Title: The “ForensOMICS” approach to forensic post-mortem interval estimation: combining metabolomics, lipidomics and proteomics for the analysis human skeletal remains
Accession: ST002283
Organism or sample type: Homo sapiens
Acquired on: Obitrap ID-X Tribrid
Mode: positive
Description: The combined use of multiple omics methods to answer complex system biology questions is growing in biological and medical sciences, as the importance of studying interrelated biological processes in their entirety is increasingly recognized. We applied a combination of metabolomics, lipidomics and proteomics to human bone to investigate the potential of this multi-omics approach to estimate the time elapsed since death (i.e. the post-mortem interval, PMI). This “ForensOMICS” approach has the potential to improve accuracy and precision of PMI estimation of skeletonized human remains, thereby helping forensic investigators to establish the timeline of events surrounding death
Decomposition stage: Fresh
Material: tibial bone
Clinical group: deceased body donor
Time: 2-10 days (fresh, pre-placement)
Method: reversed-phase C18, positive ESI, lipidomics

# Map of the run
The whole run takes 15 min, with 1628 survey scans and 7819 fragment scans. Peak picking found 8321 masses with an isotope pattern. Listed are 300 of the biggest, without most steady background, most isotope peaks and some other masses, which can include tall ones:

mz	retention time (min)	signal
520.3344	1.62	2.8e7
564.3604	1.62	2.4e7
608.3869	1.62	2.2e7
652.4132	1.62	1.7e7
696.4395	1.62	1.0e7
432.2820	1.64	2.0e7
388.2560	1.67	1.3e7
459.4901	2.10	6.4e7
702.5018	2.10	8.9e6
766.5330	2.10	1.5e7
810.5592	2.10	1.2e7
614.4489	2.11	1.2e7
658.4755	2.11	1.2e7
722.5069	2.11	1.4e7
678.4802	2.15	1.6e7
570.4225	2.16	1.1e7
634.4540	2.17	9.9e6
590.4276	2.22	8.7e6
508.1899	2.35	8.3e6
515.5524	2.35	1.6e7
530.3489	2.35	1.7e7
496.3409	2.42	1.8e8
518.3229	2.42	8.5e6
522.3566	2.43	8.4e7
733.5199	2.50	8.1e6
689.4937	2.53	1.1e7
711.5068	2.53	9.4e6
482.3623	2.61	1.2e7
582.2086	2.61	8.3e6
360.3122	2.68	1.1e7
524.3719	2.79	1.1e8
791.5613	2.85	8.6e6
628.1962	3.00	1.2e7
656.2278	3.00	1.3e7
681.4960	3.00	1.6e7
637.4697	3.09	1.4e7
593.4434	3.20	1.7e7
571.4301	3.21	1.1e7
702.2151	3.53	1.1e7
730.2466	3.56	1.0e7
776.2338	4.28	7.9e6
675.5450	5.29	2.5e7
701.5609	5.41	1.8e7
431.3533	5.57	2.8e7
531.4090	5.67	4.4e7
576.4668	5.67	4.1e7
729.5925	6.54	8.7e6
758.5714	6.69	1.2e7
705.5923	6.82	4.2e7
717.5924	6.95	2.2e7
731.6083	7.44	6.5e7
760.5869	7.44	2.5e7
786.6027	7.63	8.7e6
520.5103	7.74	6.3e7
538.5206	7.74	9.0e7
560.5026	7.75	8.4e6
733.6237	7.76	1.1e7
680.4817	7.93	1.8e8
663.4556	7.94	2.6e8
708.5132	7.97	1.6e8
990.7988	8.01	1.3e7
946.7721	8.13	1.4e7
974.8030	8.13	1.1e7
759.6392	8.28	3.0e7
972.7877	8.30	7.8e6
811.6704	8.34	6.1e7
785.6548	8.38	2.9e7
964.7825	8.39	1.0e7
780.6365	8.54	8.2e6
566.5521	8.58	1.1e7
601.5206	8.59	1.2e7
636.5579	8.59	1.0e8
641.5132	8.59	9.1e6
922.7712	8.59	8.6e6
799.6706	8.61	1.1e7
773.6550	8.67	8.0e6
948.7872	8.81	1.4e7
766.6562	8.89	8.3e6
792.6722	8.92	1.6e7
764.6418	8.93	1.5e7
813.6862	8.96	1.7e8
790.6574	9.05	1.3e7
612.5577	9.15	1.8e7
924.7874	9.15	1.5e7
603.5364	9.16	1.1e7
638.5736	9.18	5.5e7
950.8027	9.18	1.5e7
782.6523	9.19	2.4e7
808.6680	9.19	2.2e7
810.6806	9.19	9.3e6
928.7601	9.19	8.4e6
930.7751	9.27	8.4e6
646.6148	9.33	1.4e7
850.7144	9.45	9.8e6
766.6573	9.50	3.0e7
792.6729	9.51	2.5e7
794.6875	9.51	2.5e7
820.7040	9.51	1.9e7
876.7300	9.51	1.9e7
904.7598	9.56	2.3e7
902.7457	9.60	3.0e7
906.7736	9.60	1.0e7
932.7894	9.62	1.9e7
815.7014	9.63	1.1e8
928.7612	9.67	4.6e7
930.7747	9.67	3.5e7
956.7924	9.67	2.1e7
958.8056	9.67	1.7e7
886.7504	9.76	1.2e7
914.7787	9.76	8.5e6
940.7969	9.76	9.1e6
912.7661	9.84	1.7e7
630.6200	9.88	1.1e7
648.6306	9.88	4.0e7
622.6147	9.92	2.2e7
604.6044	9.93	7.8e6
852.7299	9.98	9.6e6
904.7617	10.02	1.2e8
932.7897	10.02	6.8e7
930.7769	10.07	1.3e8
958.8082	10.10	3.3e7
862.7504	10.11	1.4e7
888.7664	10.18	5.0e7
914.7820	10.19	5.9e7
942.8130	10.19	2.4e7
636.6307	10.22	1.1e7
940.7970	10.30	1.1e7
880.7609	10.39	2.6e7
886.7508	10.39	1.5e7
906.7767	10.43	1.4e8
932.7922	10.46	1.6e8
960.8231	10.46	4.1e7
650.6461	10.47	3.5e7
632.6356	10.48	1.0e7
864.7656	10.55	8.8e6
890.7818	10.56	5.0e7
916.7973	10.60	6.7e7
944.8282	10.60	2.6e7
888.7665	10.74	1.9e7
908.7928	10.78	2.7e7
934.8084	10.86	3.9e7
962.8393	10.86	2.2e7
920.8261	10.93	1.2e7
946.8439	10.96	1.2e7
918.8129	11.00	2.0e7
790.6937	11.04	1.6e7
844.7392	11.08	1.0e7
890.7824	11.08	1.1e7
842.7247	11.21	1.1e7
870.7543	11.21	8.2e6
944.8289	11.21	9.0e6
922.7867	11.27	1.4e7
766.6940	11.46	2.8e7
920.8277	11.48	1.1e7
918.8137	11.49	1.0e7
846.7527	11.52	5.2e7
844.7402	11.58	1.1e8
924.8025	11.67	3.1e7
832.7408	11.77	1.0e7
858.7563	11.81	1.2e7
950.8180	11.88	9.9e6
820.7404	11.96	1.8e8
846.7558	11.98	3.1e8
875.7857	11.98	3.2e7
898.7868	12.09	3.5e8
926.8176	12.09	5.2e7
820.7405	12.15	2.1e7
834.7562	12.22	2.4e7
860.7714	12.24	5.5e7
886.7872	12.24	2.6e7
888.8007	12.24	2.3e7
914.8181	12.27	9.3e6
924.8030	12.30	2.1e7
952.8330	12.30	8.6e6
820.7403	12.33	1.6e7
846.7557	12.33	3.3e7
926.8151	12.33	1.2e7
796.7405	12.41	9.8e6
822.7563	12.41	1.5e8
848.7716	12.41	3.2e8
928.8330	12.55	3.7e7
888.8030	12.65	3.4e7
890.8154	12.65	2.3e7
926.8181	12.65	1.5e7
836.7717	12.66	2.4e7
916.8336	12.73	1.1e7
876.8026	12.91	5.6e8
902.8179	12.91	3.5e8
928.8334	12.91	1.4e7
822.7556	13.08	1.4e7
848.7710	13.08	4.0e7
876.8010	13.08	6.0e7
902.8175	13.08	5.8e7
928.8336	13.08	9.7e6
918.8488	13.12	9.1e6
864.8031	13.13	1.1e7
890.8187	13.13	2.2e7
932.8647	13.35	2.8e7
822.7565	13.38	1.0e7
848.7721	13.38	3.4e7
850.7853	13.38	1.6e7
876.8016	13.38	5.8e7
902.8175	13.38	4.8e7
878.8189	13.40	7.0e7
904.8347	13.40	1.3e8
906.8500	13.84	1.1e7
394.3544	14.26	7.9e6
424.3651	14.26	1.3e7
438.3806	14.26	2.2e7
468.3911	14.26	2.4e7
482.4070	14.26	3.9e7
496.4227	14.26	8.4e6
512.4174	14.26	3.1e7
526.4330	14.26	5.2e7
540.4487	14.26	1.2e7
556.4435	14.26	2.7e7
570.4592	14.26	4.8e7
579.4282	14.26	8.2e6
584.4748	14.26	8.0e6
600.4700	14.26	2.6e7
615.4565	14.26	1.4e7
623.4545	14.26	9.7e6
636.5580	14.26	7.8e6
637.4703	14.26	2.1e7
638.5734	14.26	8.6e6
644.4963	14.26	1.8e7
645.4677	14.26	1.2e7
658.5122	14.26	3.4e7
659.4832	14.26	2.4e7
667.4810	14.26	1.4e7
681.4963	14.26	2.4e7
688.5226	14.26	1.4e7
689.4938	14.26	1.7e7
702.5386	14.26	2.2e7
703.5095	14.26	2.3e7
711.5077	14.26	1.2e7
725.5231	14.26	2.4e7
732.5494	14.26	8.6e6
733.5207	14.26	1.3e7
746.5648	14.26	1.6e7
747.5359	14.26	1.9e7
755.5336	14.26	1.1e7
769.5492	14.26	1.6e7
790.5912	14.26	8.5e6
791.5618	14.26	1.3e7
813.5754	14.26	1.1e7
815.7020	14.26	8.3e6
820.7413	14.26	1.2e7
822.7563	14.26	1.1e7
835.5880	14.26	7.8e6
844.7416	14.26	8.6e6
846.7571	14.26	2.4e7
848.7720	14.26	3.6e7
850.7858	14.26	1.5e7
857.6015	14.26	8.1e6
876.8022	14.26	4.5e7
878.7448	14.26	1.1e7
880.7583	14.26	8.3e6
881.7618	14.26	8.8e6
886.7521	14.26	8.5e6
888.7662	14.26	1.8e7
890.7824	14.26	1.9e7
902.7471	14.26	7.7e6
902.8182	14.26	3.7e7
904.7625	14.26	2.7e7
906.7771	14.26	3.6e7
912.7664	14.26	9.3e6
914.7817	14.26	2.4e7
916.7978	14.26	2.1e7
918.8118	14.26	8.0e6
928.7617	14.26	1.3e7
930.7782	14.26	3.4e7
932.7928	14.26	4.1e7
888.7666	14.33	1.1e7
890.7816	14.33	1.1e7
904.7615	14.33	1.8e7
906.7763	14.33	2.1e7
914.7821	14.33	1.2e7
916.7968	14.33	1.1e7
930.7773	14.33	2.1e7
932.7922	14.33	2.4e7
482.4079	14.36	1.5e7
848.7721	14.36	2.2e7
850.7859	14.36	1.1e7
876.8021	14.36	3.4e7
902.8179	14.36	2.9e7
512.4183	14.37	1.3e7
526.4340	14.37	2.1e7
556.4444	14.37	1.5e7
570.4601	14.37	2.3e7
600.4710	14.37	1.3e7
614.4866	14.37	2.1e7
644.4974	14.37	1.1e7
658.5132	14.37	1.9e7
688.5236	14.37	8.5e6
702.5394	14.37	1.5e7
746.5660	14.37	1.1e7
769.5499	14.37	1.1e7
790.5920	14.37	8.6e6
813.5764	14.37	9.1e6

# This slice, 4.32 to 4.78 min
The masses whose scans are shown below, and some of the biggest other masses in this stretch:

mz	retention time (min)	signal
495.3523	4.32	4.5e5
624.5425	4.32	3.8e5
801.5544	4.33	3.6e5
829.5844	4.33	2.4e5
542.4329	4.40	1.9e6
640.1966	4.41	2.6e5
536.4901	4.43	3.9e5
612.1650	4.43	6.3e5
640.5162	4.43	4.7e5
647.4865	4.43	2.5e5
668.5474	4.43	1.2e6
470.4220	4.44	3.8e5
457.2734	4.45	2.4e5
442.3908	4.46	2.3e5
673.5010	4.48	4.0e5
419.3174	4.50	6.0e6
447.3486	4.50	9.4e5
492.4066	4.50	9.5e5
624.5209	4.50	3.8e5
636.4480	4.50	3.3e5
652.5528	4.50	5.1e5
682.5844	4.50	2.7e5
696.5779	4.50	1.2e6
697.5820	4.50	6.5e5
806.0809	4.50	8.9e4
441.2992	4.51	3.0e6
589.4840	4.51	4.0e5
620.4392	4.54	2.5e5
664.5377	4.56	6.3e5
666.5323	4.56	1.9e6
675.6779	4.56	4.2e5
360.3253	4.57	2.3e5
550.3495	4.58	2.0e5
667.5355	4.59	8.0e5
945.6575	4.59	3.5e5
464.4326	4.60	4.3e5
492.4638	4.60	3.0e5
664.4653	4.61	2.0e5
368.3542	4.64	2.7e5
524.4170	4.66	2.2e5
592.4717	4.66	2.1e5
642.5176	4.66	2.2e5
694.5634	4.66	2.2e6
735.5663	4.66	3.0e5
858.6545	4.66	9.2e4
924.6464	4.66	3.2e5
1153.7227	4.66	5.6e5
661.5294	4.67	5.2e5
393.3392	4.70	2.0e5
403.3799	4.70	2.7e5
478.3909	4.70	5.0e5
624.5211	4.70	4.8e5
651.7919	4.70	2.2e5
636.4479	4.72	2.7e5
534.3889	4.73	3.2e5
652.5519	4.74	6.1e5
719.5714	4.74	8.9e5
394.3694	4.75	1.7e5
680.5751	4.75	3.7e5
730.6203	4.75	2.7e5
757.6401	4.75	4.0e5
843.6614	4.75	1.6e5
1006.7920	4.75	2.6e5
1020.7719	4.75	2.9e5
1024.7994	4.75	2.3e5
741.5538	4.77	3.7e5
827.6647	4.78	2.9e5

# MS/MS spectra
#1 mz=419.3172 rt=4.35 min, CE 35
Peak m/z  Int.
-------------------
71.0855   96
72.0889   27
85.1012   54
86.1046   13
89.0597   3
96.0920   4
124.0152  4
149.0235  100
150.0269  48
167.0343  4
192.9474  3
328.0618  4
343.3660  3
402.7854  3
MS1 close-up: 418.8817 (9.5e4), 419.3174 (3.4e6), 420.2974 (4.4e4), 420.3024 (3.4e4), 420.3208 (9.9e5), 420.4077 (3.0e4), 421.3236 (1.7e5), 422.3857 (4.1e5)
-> Likely formula C26H42O4 ([M+H]+, ion C26H43O4+). Estimated probability 0.96. Class: Benzene and substituted derivatives.
Peak assignments:
71.0855 C5H11+
85.1012 C6H13+
149.0235 C8H5O3+

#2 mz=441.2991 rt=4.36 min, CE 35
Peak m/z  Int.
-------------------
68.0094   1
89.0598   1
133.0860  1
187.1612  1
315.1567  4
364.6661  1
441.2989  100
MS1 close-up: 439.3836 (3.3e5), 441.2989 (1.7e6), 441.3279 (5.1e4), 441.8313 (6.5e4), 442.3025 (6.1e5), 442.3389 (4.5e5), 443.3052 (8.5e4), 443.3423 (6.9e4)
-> Appears at about the same time as scan 1, and the two masses fit one molecule, C26H42O4, as [M+H]+ there and [M+Na]+ here. So this ion is probably C26H42NaO4+.
Peak assignments:
315.1567 C17H24NaO4+ (C9H18 lost)
441.2989 precursor

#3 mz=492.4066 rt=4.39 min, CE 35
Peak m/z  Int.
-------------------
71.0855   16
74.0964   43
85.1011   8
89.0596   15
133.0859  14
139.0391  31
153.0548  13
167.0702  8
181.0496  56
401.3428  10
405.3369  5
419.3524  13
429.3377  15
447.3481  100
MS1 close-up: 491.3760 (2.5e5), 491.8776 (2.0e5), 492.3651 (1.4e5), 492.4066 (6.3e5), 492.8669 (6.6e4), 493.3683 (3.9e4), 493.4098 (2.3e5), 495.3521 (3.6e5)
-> Ion formula probably C30H54NO4+. This spectrum alone may not be enough to confirm it. Estimated probability 0.59.
Peak assignments:
71.0855 C5H11+
85.1011 C6H13+
139.0391 C7H7O3+
153.0548 C8H9O3+
167.0702 C9H11O3+
181.0496 C9H9O4+
401.3428 C27H45O2+ (C3H9NO2 lost)
405.3369 C26H45O3+ (C4H9NO lost)
419.3524 C27H47O3+ (C3H7NO lost)
429.3377 C28H45O3+
447.3481 C28H47O4+ (C2H7N lost)

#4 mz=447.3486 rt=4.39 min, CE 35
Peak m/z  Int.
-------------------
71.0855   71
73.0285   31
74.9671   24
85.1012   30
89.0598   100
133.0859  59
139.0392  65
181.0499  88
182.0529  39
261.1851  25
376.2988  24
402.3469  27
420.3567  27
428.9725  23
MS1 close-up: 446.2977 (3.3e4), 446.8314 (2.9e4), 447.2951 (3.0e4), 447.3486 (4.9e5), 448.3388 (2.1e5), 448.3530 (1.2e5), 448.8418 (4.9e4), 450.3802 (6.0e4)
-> Ion formula probably C28H47O4+. Estimated probability 0.58.
Peak assignments:
71.0855 C5H11+
73.0285 C3H5O2+
85.1012 C6H13+
139.0392 C7H7O3+
181.0499 C9H9O4+
261.1851 C17H25O2+ (C11H22O2 lost)
376.2988 C24H40O3+•

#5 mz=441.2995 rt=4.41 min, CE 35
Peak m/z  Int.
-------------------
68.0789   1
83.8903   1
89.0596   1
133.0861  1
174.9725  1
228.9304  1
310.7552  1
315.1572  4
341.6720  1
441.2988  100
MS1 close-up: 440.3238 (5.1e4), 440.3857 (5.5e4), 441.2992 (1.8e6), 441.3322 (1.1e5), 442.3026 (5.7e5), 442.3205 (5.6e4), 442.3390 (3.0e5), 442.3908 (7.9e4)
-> Comes out with scan 1, and together they fit one molecule, C26H42O4, as [M+H]+ there and [M+Na]+ here. That would make the ion C26H42NaO4+.
Peak assignments:
315.1572 C17H24NaO4+ (C9H18 lost)
441.2988 precursor
Structure candidates for C26H42O4 [M+Na]+, most likely first:
Diisononyl phthalate, CC(C)CCCCCCOC(=O)c1ccccc1C(=O)OCCCCCCC(C)C: 26%
Bis(3,5,5-trimethylhexyl) phthalate, CC(CCOC(=O)c1ccccc1C(=O)OCCC(C)CC(C)(C)C)CC(C)(C)C: 7%
CCC(C)CCCCCOC(=O)c1ccccc1C(=O)OCC(C)CCC(C)CC: 3%
bis(2-methyloctyl) benzene-1,2-dicarboxylate, CCCCCCC(C)COC(=O)c1ccccc1C(=O)OCC(C)CCCCCC: 3%
other: 61%

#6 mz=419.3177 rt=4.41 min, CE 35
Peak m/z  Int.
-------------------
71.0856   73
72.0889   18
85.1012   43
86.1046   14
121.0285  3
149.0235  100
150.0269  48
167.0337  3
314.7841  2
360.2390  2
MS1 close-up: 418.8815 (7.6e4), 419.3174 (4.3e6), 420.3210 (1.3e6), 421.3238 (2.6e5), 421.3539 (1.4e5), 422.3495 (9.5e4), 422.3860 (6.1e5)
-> Likely formula C26H42O4 ([M+H]+, ion C26H43O4+). Estimated probability 0.97. Class: Benzene and substituted derivatives.
Peak assignments:
71.0856 C5H11+
85.1012 C6H13+
149.0235 C8H5O3+

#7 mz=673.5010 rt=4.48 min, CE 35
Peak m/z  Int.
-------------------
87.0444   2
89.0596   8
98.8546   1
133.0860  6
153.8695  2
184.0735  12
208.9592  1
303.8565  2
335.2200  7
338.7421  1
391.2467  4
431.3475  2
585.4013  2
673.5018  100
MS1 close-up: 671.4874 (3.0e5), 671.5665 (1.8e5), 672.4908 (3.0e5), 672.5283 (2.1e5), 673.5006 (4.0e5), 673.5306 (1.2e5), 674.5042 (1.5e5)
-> Fragments with one fitting formula: 89.0596 C4H9O2+, 87.0444 C4H7O2+. Commonly read as 89.0596 (polyethylene glycol unit), though other structures fit.

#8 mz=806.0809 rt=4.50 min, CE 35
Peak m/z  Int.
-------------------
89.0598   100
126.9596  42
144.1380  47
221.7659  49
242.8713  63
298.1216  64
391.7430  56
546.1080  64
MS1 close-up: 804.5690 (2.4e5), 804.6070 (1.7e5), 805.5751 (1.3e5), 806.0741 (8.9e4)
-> [M+K]+ of C21H36N7O16P3S; best candidate, uncertain: Coenzyme a, CC(C)(COP(=O)(O)OP(=O)(O)OCC1OC(n2cnc3c(N)ncnc32)C(O)C1OP(=O)(O)O)C(O)C(=O)NCCC(=O)NCCS. Estimated probability 0.55. The spectrum may be mixed.
Peak assignments:
89.0598 C4H9O2+
144.1380 C8H18NO+
242.8713 C4KNO3P2S+•

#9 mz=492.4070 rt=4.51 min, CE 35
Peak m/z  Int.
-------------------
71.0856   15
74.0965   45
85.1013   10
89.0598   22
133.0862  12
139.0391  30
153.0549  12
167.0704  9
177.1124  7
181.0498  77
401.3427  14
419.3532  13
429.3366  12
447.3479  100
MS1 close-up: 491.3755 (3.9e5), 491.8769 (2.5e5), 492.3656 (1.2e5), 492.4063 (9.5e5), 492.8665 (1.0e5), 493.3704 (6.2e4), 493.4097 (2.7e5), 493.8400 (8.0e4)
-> Precursor loses C2H7N to 447.3479, C3H9NO2 to 401.3427. Fragments with one fitting formula: 153.0549 C8H9O3+, 139.0391 C7H7O3+, 89.0598 C4H9O2+, 85.1013 C6H13+, 74.0965 C4H12N+, 71.0856 C5H11+. Commonly read as 89.0598 (polyethylene glycol unit), though other structures fit.

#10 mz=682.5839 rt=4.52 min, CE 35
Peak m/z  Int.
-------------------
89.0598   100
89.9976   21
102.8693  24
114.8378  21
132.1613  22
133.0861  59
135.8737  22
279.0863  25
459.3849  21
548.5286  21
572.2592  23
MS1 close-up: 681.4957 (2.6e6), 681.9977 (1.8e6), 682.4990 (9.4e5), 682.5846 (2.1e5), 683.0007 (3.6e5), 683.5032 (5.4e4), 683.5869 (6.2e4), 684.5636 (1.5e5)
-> The ion is C37H80NO9+. Estimated probability 0.93. Class: Organooxygen compounds. A better scan would help confirm this. The spectrum may be mixed.

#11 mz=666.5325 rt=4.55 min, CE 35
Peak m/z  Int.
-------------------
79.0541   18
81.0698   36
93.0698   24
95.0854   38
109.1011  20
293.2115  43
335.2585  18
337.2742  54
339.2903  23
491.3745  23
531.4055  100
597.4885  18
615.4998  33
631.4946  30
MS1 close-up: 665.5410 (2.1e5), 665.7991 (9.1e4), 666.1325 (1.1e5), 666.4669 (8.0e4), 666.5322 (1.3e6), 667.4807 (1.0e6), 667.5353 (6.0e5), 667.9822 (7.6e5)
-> Likely formula C39H68O7 ([M+NH4]+, ion C39H72NO7+). Estimated probability 0.76.
Peak assignments:
79.0541 C6H7+
81.0698 C6H9+
93.0698 C7H9+
95.0854 C7H11+
109.1011 C8H13+
293.2115 C18H29O3+
335.2585 C21H35O3+
337.2742 C21H37O3+
339.2903 C21H39O3+
491.3745 C30H51O5+ (C9H21NO2 lost)
631.4946 C39H67O6+ (H2O + NH3 lost)

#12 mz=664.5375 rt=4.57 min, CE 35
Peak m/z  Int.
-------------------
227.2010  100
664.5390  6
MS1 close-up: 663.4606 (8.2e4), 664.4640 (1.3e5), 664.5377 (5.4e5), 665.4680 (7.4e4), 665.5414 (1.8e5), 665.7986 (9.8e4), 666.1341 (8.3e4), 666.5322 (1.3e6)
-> Formula candidates: C36H74NO9+, score 0.85. If right, neutral C36H70O9, [M+NH4]+.

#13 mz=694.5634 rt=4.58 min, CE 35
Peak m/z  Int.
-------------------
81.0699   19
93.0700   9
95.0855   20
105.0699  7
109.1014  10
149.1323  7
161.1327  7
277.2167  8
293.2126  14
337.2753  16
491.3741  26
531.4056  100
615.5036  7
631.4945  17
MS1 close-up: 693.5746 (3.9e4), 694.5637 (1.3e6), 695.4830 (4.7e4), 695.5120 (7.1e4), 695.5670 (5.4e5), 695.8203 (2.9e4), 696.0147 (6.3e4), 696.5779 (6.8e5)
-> Fragments with one fitting formula: 161.1327 C12H17+, 149.1323 C11H17+, 109.1014 C8H13+, 105.0699 C8H9+, 95.0855 C7H11+, 93.0700 C7H9+, 81.0699 C6H9+.

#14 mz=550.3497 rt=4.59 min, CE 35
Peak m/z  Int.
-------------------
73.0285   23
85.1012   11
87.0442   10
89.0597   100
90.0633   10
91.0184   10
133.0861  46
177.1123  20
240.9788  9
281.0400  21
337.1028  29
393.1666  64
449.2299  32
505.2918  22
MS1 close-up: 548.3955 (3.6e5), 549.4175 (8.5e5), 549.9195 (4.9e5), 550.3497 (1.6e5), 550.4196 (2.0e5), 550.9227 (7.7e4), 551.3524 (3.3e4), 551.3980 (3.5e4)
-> Ion formula probably C25H54NNaO8P+. Another ion of the same compound would help confirm this. Estimated probability 0.69. The spectrum may be mixed.
Peak assignments:
73.0285 C3H5O2+
85.1012 C6H13+
87.0442 C4H7O2+
89.0597 C4H9O2+
177.1123 C8H17O4+
281.0400 C7H15NaO8P+
337.1028 C11H23NaO8P+
393.1666 C15H31NaO8P+ (C10H23N lost)
505.2918 C23H47NaO8P+ (C2H7N lost)

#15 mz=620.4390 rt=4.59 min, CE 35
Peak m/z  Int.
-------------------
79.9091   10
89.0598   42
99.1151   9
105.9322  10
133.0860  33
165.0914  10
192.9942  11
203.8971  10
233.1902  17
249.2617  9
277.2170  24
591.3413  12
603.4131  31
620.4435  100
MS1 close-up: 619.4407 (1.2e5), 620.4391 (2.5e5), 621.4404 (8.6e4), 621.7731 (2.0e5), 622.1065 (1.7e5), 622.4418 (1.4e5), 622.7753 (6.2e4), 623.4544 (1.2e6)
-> Precursor loses NH3 to 603.4131. Fragments with one fitting formula: 165.0914 C10H13O2+, 89.0598 C4H9O2+. Commonly read as 89.0598 (polyethylene glycol unit), though other structures fit.

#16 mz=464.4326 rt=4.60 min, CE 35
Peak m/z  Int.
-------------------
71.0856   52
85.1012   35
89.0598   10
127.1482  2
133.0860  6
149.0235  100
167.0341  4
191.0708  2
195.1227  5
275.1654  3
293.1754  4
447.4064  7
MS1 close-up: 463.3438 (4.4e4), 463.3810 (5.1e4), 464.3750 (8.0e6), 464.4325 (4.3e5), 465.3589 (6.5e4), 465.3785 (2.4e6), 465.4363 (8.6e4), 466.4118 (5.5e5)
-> The ion is C26H58NO5+. A better scan would help confirm this. The spectrum may be mixed.

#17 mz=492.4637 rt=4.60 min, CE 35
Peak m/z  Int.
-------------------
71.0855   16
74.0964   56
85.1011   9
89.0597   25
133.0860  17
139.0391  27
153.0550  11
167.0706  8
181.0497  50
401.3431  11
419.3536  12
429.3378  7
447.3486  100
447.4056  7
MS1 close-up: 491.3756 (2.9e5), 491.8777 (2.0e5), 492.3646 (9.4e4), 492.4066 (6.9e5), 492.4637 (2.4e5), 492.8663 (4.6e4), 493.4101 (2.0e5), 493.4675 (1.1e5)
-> Ion formula probably C28H62NO5+. The spectrum may be mixed.

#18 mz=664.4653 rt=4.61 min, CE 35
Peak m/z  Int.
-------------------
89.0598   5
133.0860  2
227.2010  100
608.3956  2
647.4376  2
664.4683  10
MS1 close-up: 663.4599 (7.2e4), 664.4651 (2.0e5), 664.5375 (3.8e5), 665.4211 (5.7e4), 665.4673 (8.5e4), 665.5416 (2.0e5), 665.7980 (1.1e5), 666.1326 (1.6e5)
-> Not annotated. The spectrum may be mixed.

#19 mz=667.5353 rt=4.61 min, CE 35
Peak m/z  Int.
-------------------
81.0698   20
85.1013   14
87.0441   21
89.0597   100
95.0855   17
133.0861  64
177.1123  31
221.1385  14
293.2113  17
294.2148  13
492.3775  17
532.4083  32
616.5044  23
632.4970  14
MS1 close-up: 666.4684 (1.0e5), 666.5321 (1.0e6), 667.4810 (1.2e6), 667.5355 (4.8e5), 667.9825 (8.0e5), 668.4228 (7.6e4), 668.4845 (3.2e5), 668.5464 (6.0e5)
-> Ion formula probably C39H72NO7+. What was isolated is the M+1 isotope of that ion. Estimated probability 0.79. The spectrum may be mixed.

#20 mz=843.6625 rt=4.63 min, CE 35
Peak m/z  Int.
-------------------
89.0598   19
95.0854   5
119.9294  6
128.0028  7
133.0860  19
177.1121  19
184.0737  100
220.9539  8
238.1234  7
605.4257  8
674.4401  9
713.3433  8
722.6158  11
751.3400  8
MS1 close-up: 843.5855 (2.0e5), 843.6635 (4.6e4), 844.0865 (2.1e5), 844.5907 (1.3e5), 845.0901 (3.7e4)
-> Fragments with one fitting formula: 95.0854 C7H11+, 89.0598 C4H9O2+. Commonly read as 89.0598 (polyethylene glycol unit), though other structures fit. The spectrum may be mixed.

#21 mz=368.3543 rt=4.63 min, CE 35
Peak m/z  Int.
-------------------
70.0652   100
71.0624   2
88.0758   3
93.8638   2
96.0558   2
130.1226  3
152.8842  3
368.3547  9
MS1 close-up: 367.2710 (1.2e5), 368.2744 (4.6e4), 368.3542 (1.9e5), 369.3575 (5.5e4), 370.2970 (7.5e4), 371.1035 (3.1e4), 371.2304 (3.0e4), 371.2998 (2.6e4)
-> Ion formula probably C23H46NO2+. A better scan would help confirm this. Estimated probability 0.88.
Peak assignments:
70.0652 C4H8N+
368.3547 precursor

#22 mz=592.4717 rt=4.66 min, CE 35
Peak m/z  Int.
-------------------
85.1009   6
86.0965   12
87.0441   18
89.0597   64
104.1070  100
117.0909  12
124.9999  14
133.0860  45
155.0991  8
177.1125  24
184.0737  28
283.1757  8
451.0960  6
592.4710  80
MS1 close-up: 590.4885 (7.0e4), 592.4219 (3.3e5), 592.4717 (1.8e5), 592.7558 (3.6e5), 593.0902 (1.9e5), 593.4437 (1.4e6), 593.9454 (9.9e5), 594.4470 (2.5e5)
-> Probably LPC O-24:1, C32H66NO6P, as [M+H]+. Estimated probability 0.85. The spectrum may be mixed.
Peak assignments:
85.1009 C6H13+
86.0965 C5H12N+
87.0441 C4H7O2+
104.1070 C5H14NO+
117.0909 C6H13O2+
124.9999 C2H6O4P+
184.0737 C5H15NO4P+
592.4710 precursor

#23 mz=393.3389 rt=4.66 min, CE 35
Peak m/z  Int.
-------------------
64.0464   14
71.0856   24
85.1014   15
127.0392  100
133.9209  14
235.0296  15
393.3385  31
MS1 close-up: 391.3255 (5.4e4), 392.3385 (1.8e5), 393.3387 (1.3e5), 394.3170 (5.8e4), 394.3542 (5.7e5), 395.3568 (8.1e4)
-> Fragments with one fitting formula: 127.0392 C6H7O3+, 85.1014 C6H13+, 71.0856 C5H11+.

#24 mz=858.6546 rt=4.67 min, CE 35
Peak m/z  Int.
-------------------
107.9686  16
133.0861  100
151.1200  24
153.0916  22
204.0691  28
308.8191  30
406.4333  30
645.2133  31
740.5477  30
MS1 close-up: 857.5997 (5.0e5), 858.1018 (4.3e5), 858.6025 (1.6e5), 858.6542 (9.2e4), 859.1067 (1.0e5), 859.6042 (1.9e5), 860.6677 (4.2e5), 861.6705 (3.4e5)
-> Fragments with one fitting formula: 153.0916 C9H13O2+. The spectrum may be mixed.

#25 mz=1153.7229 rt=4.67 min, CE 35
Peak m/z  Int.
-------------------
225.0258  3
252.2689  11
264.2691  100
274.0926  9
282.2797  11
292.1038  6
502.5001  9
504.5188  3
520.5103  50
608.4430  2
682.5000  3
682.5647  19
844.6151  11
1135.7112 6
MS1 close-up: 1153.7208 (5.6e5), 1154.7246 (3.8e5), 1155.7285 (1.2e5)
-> [M+H]+ of C57H104N2O21; a weak lead is GM3 d18:1/16:0, CCCCCCCCCCCCCC=CC(O)C(COC1OC(CO)C(OC2OC(CO)C(O)C(OC3(C(=O)O)CC(O)C(NC(C)=O)C(C(O)C(O)CO)O3)C2O)C(O)C1O)NC(=O)CCCCCCCCCCCCCCC or something close to it. Estimated probability 0.58. Class: Sphingolipids.
Peak assignments:
252.2689 C17H34N+
264.2691 C18H34N+
274.0926 C11H16NO7+
282.2797 C18H36NO+
292.1038 C11H18NO8+
502.5001 C34H64NO+
844.6151 C46H86NO12+
1135.7112 C57H103N2O20+ (H2O lost)

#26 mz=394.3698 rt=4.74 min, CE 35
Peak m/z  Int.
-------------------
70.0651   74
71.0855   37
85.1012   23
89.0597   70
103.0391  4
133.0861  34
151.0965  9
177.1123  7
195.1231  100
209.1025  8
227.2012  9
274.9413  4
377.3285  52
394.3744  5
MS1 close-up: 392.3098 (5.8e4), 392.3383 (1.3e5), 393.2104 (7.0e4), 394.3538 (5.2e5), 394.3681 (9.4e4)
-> Fragments with one fitting formula: 151.0965 C6H15O4+, 89.0597 C4H9O2+, 85.1012 C6H13+, 71.0855 C5H11+, 70.0651 C4H8N+. Commonly read as 89.0597 (polyethylene glycol unit), 70.0651 (proline immonium), though other structures fit. The spectrum may be mixed.

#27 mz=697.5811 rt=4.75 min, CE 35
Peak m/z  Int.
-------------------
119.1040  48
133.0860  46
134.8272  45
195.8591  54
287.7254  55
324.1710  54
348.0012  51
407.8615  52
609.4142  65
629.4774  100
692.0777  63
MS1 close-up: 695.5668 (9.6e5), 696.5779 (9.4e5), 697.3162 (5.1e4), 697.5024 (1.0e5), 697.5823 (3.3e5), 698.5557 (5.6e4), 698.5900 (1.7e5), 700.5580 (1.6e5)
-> Ion formula probably C41H78NO7+. What was isolated is the M+1 isotope of that ion.

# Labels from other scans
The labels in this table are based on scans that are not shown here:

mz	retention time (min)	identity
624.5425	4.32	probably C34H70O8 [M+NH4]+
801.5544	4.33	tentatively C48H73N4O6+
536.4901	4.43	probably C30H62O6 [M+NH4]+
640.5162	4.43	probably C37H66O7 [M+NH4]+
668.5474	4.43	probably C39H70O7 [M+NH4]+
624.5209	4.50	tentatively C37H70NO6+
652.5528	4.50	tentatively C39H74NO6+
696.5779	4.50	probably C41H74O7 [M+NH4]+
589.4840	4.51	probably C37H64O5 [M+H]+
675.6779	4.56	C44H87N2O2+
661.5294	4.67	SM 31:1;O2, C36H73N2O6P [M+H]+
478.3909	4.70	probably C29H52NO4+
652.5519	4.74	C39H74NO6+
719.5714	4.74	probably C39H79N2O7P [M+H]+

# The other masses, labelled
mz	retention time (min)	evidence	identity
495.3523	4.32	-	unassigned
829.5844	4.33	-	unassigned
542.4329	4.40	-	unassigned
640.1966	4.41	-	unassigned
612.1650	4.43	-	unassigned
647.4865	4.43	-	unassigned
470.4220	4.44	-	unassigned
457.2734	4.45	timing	probably [M+K]+ of the molecule that gives 419.3174 (C26H42O4)
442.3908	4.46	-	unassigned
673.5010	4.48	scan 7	unassigned
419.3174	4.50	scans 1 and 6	probably C26H42O4 [M+H]+
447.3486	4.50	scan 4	tentatively C28H47O4+
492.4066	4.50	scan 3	tentatively C30H54NO4+
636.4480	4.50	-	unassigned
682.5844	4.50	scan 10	probably C37H80NO9+ (the spectrum may be mixed)
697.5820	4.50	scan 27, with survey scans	probably an isotope peak of 696.5779
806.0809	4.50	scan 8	tentatively Coenzyme a, C21H36N7O16P3S [M+K]+ (the spectrum may be mixed)
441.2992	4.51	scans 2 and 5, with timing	probably [M+Na]+ of the molecule that gives 419.3174 (C26H42O4)
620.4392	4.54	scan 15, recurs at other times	unassigned (perhaps background, or a peak's tail)
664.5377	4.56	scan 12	unassigned
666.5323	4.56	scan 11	probably C39H68O7 [M+NH4]+
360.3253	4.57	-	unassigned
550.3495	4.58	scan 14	tentatively C25H54NNaO8P+ (the spectrum may be mixed)
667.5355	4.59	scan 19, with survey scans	probably an isotope peak of 666.5323
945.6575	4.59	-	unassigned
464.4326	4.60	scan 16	probably C26H58NO5+ (the spectrum may be mixed)
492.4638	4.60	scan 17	tentatively C28H62NO5+ (the spectrum may be mixed)
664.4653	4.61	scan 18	unassigned
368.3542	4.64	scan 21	tentatively C23H46NO2+
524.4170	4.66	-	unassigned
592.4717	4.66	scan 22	likely LPC O-24:1, C32H66NO6P [M+H]+ (the spectrum may be mixed)
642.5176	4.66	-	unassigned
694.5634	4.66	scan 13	unassigned
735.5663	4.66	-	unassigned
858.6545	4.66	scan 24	unassigned
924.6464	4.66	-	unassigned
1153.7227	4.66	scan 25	tentatively GM3 d18:1/16:0 or an isomer, C57H104N2O21 [M+H]+
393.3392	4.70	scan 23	unassigned
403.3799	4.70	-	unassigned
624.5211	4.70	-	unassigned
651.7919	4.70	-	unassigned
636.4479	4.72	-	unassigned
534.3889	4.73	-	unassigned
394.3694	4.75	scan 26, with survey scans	probably an isotope peak of 392.3754
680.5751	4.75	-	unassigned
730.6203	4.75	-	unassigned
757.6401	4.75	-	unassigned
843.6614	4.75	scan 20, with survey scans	probably an isotope peak of 841.6602
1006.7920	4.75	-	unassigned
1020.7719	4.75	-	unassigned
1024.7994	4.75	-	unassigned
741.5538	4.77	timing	probably [M+Na]+ of the molecule that gives 719.5714 (C39H79N2O7P)
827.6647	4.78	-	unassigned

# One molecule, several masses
- At 4.50 min, 3 masses probably come from one molecule, C26H42O4: 419.3174 [M+H]+, 441.2992 [M+Na]+ and 457.2734 [M+K]+.
- At 4.74 min, 2 masses probably come from one molecule, C39H79N2O7P: 719.5714 [M+H]+ and 741.5538 [M+Na]+.